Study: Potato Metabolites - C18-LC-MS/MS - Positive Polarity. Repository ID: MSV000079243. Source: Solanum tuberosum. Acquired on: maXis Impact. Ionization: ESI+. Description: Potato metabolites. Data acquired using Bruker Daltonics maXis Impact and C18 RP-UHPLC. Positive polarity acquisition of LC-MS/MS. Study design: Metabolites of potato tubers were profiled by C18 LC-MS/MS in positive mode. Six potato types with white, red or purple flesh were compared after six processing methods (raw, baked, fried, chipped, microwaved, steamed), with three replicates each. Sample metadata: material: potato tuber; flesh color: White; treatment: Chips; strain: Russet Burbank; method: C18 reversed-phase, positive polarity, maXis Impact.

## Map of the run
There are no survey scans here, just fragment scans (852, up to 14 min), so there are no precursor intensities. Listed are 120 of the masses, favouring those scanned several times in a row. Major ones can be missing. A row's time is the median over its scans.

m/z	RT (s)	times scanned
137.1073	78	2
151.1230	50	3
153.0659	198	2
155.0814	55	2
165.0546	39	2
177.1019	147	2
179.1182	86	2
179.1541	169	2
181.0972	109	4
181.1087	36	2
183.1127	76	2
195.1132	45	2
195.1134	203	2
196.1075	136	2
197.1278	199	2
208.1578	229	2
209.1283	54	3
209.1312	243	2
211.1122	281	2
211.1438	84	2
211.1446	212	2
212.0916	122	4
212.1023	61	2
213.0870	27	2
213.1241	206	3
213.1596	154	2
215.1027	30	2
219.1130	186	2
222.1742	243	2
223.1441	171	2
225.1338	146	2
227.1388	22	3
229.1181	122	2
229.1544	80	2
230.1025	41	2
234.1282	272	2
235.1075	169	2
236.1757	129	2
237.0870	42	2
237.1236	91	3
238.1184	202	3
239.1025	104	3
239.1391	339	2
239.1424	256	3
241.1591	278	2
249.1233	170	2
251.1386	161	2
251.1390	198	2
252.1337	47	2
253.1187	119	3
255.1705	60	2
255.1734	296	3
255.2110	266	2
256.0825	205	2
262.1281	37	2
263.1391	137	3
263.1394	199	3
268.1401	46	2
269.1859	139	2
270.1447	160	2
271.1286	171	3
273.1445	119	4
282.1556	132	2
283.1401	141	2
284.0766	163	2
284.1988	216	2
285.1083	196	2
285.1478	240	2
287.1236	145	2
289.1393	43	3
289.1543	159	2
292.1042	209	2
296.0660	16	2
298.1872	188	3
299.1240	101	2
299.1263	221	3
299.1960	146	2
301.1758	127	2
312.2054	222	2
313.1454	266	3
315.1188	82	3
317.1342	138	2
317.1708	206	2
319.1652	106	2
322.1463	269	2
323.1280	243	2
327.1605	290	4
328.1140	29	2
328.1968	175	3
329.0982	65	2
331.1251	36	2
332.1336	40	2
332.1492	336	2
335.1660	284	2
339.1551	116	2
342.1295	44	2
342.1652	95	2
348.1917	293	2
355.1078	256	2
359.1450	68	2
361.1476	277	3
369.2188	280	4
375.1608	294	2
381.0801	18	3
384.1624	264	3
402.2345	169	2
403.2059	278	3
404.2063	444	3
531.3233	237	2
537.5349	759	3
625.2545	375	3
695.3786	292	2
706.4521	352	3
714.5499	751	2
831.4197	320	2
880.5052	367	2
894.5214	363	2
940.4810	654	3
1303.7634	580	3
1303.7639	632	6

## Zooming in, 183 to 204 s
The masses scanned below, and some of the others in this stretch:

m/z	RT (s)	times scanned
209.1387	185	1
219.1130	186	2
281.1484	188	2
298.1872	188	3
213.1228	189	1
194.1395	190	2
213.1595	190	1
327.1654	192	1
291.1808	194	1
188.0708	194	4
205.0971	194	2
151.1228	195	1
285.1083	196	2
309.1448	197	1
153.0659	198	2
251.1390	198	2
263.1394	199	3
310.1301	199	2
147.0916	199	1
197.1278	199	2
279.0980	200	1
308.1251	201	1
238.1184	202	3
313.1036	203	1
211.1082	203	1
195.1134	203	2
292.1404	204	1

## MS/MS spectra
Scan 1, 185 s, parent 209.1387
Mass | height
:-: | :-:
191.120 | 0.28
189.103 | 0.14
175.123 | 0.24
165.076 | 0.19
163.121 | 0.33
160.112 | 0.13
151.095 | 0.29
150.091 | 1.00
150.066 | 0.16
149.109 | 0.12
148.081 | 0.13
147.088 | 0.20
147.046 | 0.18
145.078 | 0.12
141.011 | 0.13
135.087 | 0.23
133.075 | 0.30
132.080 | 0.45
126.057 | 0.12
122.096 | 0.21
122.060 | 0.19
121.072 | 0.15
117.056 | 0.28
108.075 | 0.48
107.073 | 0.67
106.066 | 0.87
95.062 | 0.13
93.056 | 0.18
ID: Precursor loses C3H9N to 150.066. Fragments with one fitting formula: 122.096 C8H12N+, 106.066 C7H8N+. Candidate ion formulas, none certain: C10H17N4O+, score 0.08.

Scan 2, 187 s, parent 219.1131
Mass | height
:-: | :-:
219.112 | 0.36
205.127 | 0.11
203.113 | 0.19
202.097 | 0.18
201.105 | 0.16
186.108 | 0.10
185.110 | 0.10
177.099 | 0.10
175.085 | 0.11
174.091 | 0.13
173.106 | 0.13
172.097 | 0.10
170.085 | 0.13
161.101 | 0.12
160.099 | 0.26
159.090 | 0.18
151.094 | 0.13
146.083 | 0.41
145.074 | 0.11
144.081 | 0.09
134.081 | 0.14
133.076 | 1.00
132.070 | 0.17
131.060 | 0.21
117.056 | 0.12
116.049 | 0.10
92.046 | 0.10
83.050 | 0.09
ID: C12H15N2O2+; most likely C12H14N2O2 as [M+H]+. No structure assigned. Confidence 0.84.
Fragment ions:
- 219.112: C12H15N2O2+ (precursor)
- 175.085: C10H11N2O+
- 174.091: C11H12NO+
- 170.085: C11H10N2+•
- 160.099: C10H12N2+•
- 146.083: C9H10N2+•
- 144.081: C10H10N+
- 133.076: C8H9N2+
- 131.060: C8H7N2+
- 117.056: C8H7N+•
- 116.049: C8H6N+
- 83.050: C5H7O+

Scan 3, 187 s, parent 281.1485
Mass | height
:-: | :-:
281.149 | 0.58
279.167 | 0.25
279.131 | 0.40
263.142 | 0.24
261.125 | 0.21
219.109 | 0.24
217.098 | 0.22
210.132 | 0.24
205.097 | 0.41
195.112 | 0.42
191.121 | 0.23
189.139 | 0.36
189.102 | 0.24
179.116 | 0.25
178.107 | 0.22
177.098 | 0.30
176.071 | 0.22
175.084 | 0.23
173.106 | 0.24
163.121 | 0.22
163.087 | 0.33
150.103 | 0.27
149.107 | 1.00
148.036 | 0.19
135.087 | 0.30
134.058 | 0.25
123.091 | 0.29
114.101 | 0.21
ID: Precursor loses C5H8O4 to 149.107. Candidate ion formulas, none certain: C14H21N2O4+, score 0.52. If right, neutral C14H20N2O4, [M+H]+. Assuming C14H21N2O4+: peaks explained: 217.098 C12H13N2O2+, 205.097 C11H13N2O2+, 195.112 C10H15N2O2+, 189.139 C12H17N2+, 189.102 C11H13N2O+, 179.116 C10H15N2O+, 178.107 C7H16NO4+, 176.071 C10H10NO2+, 173.106 C11H13N2+, 163.087 C9H11N2O+, 149.107 C9H13N2+, 123.091 C7H11N2+.

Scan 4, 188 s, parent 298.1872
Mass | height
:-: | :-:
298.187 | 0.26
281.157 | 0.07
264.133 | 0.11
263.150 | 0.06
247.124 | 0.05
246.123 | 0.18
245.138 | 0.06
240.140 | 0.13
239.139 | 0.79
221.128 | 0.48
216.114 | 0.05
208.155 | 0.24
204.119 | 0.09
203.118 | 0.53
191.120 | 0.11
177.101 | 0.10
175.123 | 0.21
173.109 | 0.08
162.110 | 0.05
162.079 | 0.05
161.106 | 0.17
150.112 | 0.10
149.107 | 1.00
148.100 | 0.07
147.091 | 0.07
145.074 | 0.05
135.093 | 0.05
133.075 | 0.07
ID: Best ion formula, uncertain: C13H24N5O3+. Confidence 0.51.
Fragment ions:
- 298.187: C13H24N5O3+ (precursor)
- 263.150: C13H19N4O2+
- 245.138: C13H17N4O+
- 239.139: C12H19N2O3+
- 221.128: C12H17N2O2+
- 216.114: C12H14N3O+
- 208.155: C10H18N5+
- 203.118: C12H15N2O+
- 177.101: C10H13N2O+
- 175.123: C11H15N2+
- 161.106: C10H13N2+
- 149.107: C9H13N2+
- 133.075: C8H9N2+

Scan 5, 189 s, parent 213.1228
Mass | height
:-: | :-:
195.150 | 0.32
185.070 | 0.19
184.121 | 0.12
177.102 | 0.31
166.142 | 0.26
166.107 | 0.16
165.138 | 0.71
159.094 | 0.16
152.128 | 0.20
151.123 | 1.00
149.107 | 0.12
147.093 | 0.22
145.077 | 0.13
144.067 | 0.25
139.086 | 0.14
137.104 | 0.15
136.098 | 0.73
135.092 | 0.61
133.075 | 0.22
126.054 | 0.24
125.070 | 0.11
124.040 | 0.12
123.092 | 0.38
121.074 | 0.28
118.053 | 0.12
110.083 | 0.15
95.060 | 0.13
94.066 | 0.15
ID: C10H17N2O3+; most likely C10H16N2O3 as [M+H]+. No structure assigned. Confidence 0.78.
Structure candidates for C10H16N2O3 [M+H]+, most likely first:
- OCCc1cnc(CCO)c(CCO)n1 (in silico) 4%
- CCc1nc(C(O)CO)cnc1CCO (in silico) 3%
- CC(O)c1nc(CCO)cnc1CCO (in silico) 3%
- not listed 90%
Fragment ions:
- 177.102: C10H13N2O+
- 151.123: C9H15N2+
- 149.107: C9H13N2+
- 139.086: C7H11N2O+
- 136.098: C8H12N2+•
- 133.075: C8H9N2+
- 125.070: C6H9N2O+
- 124.040: C6H6NO2+
- 123.092: C7H11N2+
- 118.053: C7H6N2+•
- 95.060: C5H7N2+
- 94.066: C6H8N+

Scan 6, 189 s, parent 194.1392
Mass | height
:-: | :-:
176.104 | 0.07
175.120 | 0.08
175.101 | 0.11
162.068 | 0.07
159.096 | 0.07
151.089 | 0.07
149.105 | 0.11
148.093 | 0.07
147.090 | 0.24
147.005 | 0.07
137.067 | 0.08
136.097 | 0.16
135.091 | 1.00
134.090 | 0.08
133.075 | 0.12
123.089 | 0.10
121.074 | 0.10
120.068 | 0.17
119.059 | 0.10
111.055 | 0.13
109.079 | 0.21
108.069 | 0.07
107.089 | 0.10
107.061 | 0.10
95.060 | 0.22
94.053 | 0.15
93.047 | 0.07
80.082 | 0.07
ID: Best ion formula, uncertain: C9H16N5+. Confidence 0.66.
Structure candidates for C9H15N5 [M+H]+, most likely first:
- Alvameline, CCn1nnc(C2=CCCN(C)C2)n1 19%
- 4-ethyl-5-pyrimidin-5-ylpyrazolidin-3-amine, CCC1C(N)NNC1c1cncnc1 3%
- not listed 78%
Fragment ions:
- 133.075: C8H9N2+
- 120.068: C7H8N2+•
- 119.059: C7H7N2+
- 107.061: C6H7N2+
- 95.060: C5H7N2+
- 94.053: C5H6N2+•

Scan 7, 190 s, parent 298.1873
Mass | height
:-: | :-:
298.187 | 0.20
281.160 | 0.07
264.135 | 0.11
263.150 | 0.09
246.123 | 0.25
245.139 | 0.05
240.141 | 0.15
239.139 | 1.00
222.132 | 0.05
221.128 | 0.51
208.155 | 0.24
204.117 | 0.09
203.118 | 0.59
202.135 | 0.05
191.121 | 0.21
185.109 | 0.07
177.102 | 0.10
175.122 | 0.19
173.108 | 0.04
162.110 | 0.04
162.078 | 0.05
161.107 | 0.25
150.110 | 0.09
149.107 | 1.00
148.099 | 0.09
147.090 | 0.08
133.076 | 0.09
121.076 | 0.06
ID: Best ion formula, uncertain: C13H24N5O3+. Confidence 0.51.
Fragment ions:
- 298.187: C13H24N5O3+ (precursor)
- 281.160: C13H21N4O3+
- 263.150: C13H19N4O2+
- 245.139: C13H17N4O+
- 239.139: C12H19N2O3+
- 221.128: C12H17N2O2+
- 208.155: C10H18N5+
- 203.118: C12H15N2O+
- 202.135: C12H16N3+
- 177.102: C10H13N2O+
- 175.122: C11H15N2+
- 173.108: C11H13N2+
- 162.078: C7H8N5+
- 161.107: C10H13N2+
- 149.107: C9H13N2+
- 133.076: C8H9N2+
- 121.076: C7H9N2+

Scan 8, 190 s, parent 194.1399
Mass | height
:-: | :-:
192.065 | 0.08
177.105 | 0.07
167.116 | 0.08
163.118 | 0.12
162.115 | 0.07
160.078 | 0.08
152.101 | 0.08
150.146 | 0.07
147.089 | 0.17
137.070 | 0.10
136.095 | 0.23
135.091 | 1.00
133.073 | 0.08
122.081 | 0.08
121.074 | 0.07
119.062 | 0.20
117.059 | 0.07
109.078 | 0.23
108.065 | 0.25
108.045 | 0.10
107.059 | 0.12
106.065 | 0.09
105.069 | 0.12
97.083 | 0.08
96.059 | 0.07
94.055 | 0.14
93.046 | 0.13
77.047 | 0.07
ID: Best ion formula, uncertain: C9H16N5+.

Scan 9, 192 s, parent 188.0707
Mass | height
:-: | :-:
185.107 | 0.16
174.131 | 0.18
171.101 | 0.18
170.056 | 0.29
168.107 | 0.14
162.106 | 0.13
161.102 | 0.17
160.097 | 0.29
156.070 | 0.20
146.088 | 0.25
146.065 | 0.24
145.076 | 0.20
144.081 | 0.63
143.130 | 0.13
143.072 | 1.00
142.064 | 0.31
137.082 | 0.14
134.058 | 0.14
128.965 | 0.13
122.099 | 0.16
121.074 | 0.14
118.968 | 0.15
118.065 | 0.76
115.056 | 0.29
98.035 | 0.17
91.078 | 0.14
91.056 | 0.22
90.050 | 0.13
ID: The ion is C11H10NO2+. Some main peaks are unassigned, so the spectrum may be mixed.

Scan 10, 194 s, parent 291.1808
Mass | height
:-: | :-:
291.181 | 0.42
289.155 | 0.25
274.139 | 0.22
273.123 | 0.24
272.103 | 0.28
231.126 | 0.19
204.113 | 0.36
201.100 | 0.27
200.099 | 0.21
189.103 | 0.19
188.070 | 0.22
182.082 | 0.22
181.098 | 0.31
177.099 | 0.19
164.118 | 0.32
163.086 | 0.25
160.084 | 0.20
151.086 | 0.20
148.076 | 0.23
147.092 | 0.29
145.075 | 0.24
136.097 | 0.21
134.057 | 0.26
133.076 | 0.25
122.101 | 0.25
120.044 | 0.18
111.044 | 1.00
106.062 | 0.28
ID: Unassigned.

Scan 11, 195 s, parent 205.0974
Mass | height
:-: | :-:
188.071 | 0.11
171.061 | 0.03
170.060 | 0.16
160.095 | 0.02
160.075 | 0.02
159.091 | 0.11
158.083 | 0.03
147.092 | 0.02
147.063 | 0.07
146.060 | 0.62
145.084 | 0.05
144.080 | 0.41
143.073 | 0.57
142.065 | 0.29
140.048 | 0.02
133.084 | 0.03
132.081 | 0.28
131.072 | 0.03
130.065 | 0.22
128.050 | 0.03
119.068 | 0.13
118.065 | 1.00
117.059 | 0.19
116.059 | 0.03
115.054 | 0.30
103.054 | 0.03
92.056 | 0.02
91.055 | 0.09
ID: [M+H]+, C11H12N2O2, NC(Cc1c[nH]c2ccccc12)C(=O)O, Tryptophan [level 2].
Fragment ions:
- 188.071: C11H10NO2+
- 170.060: C11H8NO+
- 159.091: C10H11N2+ tryptophan immonium
- 146.060: C9H8NO+
- 144.080: C10H10N+
- 143.073: C10H9N+•
- 142.065: C10H8N+
- 132.081: C9H10N+
- 130.065: C9H8N+ indolylmethyl (quinolinium)
- 118.065: C8H8N+
- 115.054: C9H7+
- 91.055: C7H7+

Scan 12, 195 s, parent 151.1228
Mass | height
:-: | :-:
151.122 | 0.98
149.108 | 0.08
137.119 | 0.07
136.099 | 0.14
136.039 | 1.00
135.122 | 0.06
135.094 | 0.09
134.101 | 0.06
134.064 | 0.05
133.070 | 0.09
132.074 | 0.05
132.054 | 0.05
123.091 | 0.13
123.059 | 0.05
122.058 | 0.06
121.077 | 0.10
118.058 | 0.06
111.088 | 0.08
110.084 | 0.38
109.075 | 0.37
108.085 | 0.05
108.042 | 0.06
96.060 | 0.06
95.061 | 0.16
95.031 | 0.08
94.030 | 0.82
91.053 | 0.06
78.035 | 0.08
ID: C9H15N2+; most likely C9H14N2 as [M+H]+. No structure assigned.

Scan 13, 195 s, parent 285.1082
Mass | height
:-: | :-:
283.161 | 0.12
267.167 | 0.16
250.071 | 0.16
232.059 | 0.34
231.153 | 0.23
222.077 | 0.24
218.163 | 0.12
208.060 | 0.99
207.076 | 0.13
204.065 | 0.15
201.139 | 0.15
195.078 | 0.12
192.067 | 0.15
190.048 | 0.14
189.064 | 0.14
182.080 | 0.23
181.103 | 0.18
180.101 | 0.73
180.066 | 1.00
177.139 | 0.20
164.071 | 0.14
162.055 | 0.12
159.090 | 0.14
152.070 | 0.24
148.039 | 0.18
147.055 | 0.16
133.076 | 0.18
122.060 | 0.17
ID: The ion is C12H17N2O6+. Confidence 0.94.
Fragment ions:
- 250.071: C12H12NO5+
- 232.059: C12H10NO4+
- 222.077: C11H12NO4+
- 208.060: C10H10NO4+
- 207.076: C10H11N2O3+
- 204.065: C11H10NO3+
- 195.078: C9H11N2O3+
- 190.048: C10H8NO3+
- 182.080: C9H12NO3+
- 180.101: C10H14NO2+
- 180.066: C9H10NO3+
- 164.071: C9H10NO2+
- 162.055: C9H8NO2+
- 152.070: C8H10NO2+
- 148.039: C8H6NO2+
- 147.055: C8H7N2O+
- 133.076: C8H9N2+
- 122.060: C7H8NO+

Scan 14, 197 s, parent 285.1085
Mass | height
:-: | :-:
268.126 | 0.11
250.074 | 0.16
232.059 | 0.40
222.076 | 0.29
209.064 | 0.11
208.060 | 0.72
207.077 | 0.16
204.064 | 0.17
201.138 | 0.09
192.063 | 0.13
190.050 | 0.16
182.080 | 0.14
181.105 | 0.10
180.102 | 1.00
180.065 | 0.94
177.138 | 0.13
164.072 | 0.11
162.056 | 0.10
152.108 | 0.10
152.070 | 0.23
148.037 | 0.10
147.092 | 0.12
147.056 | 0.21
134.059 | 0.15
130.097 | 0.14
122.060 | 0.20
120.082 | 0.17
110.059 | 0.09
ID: The ion is C12H17N2O6+. Confidence 0.94.
Fragment ions:
- 232.059: C12H10NO4+
- 222.076: C11H12NO4+
- 208.060: C10H10NO4+
- 207.077: C10H11N2O3+
- 204.064: C11H10NO3+
- 190.050: C10H8NO3+
- 182.080: C9H12NO3+
- 180.102: C10H14NO2+
- 180.065: C9H10NO3+
- 162.056: C9H8NO2+
- 152.108: C9H14NO+
- 152.070: C8H10NO2+
- 147.056: C8H7N2O+
- 134.059: C8H8NO+
- 122.060: C7H8NO+
- 110.059: C6H8NO+

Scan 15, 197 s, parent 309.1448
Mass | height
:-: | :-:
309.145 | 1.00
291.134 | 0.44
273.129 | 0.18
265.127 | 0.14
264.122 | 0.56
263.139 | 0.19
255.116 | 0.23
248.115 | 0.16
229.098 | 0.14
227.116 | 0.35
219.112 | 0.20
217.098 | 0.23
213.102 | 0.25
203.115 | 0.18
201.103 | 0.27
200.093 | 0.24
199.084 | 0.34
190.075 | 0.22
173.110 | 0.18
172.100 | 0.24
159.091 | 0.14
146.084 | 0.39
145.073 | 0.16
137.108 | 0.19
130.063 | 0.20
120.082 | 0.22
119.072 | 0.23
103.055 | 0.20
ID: C15H21N2O5+; most likely C15H20N2O5 as [M+H]+. No structure assigned. Confidence 0.85.
Fragment ions:
- 309.145: C15H21N2O5+ (precursor)
- 291.134: C15H19N2O4+
- 264.122: C14H18NO4+
- 263.139: C14H19N2O3+
- 248.115: C13H16N2O3+•
- 229.098: C13H13N2O2+
- 227.116: C11H17NO4+•
- 219.112: C12H15N2O2+
- 217.098: C12H13N2O2+
- 213.102: C13H13N2O+
- 201.103: C12H13N2O+
- 200.093: C12H12N2O+•
- 199.084: C9H13NO4+•
- 190.075: C10H10N2O2+•
- 172.100: C11H12N2+•
- 159.091: C10H11N2+
- 146.084: C9H10N2+•
- 137.108: C8H13N2+
- 120.082: C8H10N+
- 119.072: C8H9N+•
- 103.055: C8H7+

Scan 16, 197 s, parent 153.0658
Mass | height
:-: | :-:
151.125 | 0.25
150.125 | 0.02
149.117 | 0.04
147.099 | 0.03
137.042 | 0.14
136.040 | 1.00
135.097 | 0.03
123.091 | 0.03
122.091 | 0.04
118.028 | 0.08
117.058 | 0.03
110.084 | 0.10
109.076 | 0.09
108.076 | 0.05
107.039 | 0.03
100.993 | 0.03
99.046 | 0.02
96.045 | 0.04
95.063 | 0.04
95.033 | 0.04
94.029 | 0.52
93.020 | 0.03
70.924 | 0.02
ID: C7H9N2O2+; most likely C7H8N2O2 as [M+H]+. No structure assigned. Confidence 0.99.
Structure candidates for C7H8N2O2 [M+H]+, most likely first:
- N1-Methyl-4-pyridone-3-carboxamide, Cn1ccc(=O)c(C(N)=O)c1 9%
- 5-acetyl-1H-pyrrole-3-carboxamide, CC(=O)c1cc(C(N)=O)c[nH]1 7%
- 2-(3-methyl-5-oxopyrrol-2-ylidene)acetamide, CC1=CC(=O)NC1=CC(N)=O 3%
- not listed 81%
Fragment ions:
- 136.040: C7H6NO2+
- 118.028: C7H4NO+
- 109.076: C6H9N2+
- 94.029: C5H4NO+

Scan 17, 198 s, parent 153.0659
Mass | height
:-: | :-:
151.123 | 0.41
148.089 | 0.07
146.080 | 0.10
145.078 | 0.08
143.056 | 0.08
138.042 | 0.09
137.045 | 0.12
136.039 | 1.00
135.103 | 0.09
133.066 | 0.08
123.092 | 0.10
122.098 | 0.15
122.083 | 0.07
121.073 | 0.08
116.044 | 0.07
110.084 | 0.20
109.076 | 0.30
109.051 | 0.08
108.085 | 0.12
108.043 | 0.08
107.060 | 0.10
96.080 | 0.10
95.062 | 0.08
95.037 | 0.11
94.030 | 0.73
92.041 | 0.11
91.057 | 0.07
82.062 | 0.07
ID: C7H9N2O2+; most likely C7H8N2O2 as [M+H]+. No structure assigned. Confidence 0.90.
Fragment ions:
- 136.039: C7H6NO2+
- 109.076: C6H9N2+
- 108.043: C6H6NO+
- 107.060: C6H7N2+
- 95.037: C5H5NO+•
- 94.030: C5H4NO+

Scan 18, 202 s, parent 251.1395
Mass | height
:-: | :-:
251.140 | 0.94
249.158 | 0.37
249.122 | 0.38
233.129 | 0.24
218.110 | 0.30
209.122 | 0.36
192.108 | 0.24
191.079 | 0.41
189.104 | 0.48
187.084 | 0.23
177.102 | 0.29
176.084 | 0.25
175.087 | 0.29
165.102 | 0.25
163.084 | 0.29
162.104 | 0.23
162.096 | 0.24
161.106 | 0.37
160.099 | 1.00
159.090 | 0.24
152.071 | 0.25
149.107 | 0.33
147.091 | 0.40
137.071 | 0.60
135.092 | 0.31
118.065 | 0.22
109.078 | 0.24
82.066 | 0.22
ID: Best ion formula, uncertain: C13H19N2O3+. Confidence 0.59.
Fragment ions:
- 251.140: C13H19N2O3+ (precursor)
- 233.129: C13H17N2O2+
- 189.104: C11H13N2O+
- 177.102: C10H13N2O+
- 176.084: C11H12O2+•
- 175.087: C10H11N2O+
- 165.102: C9H13N2O+
- 161.106: C10H13N2+
- 160.099: C10H12N2+•
- 159.090: C10H11N2+
- 152.071: C8H10NO2+
- 149.107: C9H13N2+
- 137.071: C7H9N2O+
- 118.065: C8H8N+
- 82.066: C5H8N+

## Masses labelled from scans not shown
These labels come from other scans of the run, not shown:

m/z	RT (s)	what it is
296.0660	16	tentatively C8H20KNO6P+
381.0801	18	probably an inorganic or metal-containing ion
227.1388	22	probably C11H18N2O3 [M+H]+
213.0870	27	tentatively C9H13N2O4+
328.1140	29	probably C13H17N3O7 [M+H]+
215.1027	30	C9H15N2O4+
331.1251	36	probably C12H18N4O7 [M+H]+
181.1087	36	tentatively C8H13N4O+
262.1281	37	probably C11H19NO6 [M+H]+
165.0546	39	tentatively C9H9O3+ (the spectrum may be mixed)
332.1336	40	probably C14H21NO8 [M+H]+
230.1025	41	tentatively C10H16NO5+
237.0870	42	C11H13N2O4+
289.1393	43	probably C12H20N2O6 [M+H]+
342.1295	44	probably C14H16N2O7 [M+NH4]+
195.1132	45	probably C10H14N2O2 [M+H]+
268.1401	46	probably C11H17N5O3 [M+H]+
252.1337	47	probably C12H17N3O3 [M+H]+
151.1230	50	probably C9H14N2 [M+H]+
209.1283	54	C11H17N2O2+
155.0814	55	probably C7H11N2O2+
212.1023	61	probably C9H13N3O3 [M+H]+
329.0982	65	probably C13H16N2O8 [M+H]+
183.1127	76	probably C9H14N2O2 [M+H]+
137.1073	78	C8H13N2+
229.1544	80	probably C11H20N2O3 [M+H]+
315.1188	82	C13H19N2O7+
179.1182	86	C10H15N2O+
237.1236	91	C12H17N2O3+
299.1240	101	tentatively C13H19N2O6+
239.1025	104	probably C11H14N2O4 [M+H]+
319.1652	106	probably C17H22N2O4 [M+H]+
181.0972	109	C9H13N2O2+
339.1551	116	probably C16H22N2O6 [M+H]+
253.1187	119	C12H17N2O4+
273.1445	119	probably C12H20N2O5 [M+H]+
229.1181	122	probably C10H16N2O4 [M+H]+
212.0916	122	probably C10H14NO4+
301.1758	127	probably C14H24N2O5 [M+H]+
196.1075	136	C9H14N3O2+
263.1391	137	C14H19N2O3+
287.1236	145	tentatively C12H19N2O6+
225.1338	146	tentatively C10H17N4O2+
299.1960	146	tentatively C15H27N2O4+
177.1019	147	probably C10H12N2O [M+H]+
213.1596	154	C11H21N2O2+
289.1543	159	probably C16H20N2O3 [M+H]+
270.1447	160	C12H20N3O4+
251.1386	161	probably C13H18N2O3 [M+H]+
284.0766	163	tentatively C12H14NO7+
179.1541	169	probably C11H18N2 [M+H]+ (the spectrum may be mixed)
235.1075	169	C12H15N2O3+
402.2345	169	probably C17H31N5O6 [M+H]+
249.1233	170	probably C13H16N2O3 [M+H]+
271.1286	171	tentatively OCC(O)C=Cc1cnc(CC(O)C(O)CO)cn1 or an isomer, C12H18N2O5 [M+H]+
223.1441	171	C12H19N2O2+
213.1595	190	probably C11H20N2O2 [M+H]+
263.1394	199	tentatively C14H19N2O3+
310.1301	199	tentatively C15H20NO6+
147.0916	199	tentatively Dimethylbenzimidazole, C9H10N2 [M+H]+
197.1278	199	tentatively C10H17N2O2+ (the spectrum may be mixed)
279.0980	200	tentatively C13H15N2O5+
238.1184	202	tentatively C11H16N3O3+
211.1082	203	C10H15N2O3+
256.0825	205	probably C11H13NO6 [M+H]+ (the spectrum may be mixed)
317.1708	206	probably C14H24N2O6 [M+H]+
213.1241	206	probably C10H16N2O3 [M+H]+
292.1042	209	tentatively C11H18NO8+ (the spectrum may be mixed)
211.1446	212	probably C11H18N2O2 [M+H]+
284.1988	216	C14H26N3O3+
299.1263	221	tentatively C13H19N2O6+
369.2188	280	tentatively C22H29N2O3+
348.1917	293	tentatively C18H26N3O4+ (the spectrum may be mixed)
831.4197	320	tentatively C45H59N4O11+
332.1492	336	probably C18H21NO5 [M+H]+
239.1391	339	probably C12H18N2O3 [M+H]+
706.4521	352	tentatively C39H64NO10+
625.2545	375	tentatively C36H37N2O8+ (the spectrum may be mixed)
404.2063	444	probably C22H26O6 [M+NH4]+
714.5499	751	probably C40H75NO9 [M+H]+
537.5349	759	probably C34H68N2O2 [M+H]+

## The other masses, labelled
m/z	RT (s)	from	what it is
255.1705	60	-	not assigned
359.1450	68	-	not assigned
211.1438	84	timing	probably [M+H-H2O]+ of the molecule that gives 229.1544 (C11H20N2O3)
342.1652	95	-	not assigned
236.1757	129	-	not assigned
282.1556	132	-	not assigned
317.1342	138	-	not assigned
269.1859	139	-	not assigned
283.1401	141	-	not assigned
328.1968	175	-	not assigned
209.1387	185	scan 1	not assigned
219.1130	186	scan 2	probably C12H14N2O2 [M+H]+
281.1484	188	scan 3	not assigned
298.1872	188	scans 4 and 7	tentatively C13H24N5O3+
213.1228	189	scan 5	probably C10H16N2O3 [M+H]+
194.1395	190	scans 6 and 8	tentatively C9H16N5+
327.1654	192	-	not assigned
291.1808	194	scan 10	not assigned
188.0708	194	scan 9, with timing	probably [M+H-NH3]+ of the molecule that gives 205.0971 (putatively Tryptophan)
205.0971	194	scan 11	putatively Tryptophan, C11H12N2O2 [M+H]+
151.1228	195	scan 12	probably C9H14N2 [M+H]+
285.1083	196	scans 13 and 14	C12H17N2O6+
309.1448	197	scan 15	probably C15H20N2O5 [M+H]+
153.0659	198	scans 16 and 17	probably C7H8N2O2 [M+H]+
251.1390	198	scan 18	tentatively C13H19N2O3+
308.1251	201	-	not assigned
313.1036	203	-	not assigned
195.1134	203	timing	probably [M+H-H2O]+ of the molecule that gives 213.1241 (C10H16N2O3)
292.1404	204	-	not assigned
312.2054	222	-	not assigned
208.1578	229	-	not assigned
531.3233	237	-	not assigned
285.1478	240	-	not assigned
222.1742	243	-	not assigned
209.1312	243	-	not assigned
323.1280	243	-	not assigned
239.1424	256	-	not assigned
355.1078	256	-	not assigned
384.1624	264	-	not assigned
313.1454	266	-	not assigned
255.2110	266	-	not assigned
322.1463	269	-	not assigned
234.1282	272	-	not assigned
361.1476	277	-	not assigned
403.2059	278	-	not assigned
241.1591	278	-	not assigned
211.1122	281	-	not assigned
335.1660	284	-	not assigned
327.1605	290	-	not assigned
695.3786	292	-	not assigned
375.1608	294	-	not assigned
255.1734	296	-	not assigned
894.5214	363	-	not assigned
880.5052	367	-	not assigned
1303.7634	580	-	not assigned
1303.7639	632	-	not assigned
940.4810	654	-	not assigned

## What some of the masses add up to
- At 80 s, 2 masses probably come from one molecule, C11H20N2O3: 229.1544 [M+H]+ and 211.1438 [M+H-H2O]+.
- At 194 s, 2 masses probably come from one molecule, putatively Tryptophan (C11H12N2O2): 205.0971 [M+H]+ and 188.0708 [M+H-NH3]+.
- At 206 s, 2 masses probably come from one molecule, C10H16N2O3: 213.1241 [M+H]+ and 195.1134 [M+H-H2O]+.